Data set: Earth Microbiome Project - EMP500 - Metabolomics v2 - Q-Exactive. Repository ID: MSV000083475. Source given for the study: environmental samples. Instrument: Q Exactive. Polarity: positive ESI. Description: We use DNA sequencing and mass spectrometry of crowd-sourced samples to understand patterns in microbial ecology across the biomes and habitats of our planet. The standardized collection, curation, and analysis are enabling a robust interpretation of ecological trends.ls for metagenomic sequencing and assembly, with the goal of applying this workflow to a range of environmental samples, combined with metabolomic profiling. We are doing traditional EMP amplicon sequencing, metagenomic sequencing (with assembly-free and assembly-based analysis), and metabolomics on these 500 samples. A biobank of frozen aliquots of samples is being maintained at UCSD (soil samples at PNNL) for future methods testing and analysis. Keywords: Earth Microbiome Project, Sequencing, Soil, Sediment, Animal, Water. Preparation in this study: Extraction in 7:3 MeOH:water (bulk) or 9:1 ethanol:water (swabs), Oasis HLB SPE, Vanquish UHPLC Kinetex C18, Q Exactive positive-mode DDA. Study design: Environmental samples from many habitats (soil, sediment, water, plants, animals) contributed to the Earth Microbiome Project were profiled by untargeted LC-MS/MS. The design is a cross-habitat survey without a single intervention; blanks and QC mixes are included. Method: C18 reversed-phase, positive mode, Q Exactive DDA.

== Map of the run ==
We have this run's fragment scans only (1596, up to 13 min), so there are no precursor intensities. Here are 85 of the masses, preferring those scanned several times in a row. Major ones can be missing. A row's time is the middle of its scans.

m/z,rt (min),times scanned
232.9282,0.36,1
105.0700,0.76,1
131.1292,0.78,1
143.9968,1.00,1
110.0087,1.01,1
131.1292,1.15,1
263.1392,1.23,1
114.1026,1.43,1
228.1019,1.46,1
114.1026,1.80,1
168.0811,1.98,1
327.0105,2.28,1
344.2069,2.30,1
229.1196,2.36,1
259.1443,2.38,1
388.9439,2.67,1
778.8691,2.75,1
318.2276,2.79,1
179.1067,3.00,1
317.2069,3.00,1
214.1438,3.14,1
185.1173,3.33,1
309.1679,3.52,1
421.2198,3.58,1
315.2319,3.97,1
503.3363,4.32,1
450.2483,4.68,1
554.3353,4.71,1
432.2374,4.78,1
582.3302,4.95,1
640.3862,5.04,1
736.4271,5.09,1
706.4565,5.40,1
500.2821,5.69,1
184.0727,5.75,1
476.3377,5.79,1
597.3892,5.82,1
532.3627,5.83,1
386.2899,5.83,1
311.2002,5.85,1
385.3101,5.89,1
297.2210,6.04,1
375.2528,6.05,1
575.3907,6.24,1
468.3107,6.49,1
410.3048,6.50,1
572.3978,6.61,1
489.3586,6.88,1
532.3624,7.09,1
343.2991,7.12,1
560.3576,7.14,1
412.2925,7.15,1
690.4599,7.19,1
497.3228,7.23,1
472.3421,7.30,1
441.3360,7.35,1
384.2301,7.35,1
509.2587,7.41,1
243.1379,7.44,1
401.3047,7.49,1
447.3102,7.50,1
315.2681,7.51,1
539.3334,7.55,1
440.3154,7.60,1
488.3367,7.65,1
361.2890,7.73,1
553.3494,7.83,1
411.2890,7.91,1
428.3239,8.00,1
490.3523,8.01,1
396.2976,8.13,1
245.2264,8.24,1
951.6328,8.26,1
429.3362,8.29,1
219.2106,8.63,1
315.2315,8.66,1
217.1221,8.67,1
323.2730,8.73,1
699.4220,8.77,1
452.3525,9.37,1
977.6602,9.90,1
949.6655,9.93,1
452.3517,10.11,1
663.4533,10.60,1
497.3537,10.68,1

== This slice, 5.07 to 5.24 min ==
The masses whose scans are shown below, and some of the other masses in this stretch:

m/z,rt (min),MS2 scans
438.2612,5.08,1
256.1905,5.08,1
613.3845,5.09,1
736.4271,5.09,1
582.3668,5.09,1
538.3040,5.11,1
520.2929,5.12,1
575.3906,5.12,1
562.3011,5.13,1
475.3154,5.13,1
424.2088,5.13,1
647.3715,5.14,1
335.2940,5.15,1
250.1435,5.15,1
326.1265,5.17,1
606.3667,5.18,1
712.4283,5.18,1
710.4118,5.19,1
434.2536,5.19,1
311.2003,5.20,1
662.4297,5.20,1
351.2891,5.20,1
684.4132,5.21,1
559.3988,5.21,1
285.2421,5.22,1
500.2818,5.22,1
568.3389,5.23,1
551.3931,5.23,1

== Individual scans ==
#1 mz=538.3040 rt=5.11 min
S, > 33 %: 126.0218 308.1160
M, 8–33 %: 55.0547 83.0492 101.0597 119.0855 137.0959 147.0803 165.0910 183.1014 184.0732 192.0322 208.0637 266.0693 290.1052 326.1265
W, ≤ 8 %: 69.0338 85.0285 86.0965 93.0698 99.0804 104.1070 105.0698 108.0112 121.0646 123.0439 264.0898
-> Fragments with one fitting formula: 137.0959 C9H13O+, 119.0855 C9H11+, 101.0597 C5H9O2+, 83.0492 C5H7O+, 55.0547 C4H7+. Candidate ion formulas, none certain: C25H48NO9S+, score 0.82.

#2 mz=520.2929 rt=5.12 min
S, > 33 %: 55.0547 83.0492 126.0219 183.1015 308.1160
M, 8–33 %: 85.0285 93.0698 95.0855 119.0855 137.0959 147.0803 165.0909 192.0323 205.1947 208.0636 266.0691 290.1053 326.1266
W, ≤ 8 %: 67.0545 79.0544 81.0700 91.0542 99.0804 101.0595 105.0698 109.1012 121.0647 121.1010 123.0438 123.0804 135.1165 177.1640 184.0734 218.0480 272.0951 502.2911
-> Best ion formula, uncertain: C25H46NO8S+. (p = 0.57)

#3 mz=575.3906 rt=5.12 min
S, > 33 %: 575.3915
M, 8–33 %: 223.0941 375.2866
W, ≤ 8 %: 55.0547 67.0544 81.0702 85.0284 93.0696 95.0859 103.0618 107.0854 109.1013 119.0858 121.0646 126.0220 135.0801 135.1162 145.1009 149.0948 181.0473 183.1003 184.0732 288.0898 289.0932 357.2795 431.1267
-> Fragments with one fitting formula: 119.0858 C9H11+, 109.1013 C8H13+, 95.0859 C7H11+, 81.0702 C6H9+.

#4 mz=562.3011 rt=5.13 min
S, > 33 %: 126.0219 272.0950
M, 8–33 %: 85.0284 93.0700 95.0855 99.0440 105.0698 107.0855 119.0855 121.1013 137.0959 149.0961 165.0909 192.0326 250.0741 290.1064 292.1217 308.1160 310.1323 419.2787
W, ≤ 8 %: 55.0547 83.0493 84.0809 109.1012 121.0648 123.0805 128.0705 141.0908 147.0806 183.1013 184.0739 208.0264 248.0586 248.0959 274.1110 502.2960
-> Best ion formula, uncertain: C27H48NO9S+. (p = 0.76)

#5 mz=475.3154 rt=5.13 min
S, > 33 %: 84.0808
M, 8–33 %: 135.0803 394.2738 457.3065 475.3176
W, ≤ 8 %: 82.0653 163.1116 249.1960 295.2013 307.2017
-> Best ion formula, uncertain: C27H43N2O5+. (p = 0.51)

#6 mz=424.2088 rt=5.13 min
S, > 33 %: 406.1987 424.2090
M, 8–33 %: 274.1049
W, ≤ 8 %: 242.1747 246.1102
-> Precursor loses H2O to 406.1987. Candidate ion formulas, none certain: C18H35NO8P+, score 0.52; C23H31NNaO5+, score 0.33. Top candidate: [M+H]+ of C18H34NO8P.

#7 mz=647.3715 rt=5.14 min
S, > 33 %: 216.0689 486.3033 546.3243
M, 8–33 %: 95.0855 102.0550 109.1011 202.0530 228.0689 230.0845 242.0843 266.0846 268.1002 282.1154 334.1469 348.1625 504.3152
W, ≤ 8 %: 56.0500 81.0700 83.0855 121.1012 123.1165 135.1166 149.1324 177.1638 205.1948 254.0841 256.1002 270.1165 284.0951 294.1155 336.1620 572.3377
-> Fragments with one fitting formula: 109.1011 C8H13+, 102.0550 C4H8NO2+, 95.0855 C7H11+, 81.0700 C6H9+, 56.0500 C3H6N+. Candidate ion formulas, none certain: C35H55N2O7S+, score 0.24.

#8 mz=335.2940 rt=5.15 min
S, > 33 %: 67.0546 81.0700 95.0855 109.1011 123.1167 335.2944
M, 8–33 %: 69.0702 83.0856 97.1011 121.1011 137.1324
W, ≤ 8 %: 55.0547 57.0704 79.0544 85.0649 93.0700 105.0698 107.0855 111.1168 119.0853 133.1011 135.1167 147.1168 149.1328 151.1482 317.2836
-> Ion formula C22H39O2+; adduct and structure open. (p = 1.00)

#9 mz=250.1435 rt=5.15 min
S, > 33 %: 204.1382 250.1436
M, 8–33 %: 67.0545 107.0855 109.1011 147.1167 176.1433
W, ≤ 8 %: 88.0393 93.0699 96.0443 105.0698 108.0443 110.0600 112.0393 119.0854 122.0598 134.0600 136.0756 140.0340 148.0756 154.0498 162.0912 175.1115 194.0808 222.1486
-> Ion formula C14H20NO3+; adduct and structure open. (p = 0.99)

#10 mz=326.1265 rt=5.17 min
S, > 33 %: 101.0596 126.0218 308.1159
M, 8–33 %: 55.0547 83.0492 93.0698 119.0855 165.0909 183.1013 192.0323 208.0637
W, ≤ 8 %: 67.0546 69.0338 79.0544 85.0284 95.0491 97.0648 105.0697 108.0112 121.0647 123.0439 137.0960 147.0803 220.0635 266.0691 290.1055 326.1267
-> Ion formula C12H24NO7S+; adduct and structure open. (p = 0.93)

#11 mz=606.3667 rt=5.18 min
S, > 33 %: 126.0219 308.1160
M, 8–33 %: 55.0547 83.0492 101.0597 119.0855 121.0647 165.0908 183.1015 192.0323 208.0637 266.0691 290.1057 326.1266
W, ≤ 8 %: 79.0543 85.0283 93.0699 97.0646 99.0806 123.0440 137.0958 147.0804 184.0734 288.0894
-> Fragments with one fitting formula: 121.0647 C8H9O+, 119.0855 C9H11+, 101.0597 C5H9O2+, 83.0492 C5H7O+, 55.0547 C4H7+.

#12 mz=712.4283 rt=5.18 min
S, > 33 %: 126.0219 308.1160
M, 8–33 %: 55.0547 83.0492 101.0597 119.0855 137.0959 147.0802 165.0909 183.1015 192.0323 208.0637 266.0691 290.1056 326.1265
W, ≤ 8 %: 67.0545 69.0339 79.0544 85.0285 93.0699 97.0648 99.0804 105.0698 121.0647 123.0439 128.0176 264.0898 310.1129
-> Fragments with one fitting formula: 137.0959 C9H13O+, 119.0855 C9H11+, 101.0597 C5H9O2+, 83.0492 C5H7O+, 55.0547 C4H7+.

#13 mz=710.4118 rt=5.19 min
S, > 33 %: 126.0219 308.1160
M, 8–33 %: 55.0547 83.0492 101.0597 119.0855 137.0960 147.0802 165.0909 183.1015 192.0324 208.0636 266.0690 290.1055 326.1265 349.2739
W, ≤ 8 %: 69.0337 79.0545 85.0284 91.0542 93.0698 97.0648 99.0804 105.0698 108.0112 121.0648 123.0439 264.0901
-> Fragments with one fitting formula: 137.0960 C9H13O+, 119.0855 C9H11+, 101.0597 C5H9O2+, 83.0492 C5H7O+, 55.0547 C4H7+. Candidate ion formulas, none certain: C34H64NO12S+, score 0.13.

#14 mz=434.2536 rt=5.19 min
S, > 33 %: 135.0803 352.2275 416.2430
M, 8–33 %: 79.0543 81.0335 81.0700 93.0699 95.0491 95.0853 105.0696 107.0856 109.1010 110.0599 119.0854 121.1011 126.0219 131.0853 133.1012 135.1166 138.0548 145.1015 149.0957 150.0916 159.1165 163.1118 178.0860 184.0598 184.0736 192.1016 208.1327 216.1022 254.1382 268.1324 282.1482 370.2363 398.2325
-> C24H36NO6+; most likely C24H35NO6 as [M+H]+. No structure assigned. (p = 0.91)

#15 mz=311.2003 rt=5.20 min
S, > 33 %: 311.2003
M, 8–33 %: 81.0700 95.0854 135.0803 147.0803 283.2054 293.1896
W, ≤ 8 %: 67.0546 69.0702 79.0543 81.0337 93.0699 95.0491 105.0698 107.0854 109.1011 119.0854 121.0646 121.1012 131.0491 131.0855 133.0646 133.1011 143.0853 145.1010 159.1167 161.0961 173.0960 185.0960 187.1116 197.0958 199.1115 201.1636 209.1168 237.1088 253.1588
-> Ion formula C21H27O2+; adduct and structure open. (p = 1.00)

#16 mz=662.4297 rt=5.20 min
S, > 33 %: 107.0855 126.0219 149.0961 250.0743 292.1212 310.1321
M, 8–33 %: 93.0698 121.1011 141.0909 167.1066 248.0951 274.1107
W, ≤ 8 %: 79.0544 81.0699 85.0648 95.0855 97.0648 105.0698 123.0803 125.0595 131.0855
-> Best ion formula, uncertain: C34H64NO9S+. (p = 0.74)

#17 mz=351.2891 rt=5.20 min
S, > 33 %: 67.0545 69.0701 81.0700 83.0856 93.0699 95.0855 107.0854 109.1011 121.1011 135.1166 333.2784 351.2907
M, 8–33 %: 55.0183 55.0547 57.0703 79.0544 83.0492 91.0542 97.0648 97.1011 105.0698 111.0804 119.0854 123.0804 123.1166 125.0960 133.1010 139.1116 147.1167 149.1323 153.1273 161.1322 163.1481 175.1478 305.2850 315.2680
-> Level 3: related to FA 18:2;O, with +C4H6 (+54.0470 Da). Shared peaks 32, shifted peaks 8. That gives C22H38O3 ([M+H]+). The link is tentative.

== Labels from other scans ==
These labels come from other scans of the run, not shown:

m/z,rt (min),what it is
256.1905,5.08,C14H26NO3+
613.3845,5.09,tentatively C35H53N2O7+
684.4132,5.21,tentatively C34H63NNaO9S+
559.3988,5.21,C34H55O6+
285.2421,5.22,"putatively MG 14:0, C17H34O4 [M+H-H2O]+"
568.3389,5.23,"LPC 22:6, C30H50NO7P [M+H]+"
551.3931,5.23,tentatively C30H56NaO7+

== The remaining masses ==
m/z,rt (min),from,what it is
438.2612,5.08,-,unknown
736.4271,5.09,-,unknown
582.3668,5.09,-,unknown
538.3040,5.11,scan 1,unknown
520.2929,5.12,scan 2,tentatively C25H46NO8S+
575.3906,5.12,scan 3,unknown
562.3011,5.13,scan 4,tentatively C27H48NO9S+
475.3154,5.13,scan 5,tentatively C27H43N2O5+
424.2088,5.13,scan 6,unknown
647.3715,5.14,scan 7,unknown
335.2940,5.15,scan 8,C22H39O2+
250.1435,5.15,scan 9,C14H20NO3+
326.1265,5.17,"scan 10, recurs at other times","C12H24NO7S+ (perhaps background, or a peak's tail)"
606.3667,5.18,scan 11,unknown
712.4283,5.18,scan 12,unknown
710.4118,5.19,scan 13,unknown
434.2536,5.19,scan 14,probably C24H35NO6 [M+H]+
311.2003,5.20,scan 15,C21H27O2+
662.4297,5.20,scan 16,tentatively C34H64NO9S+
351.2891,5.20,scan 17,probably C22H38O3 [M+H]+
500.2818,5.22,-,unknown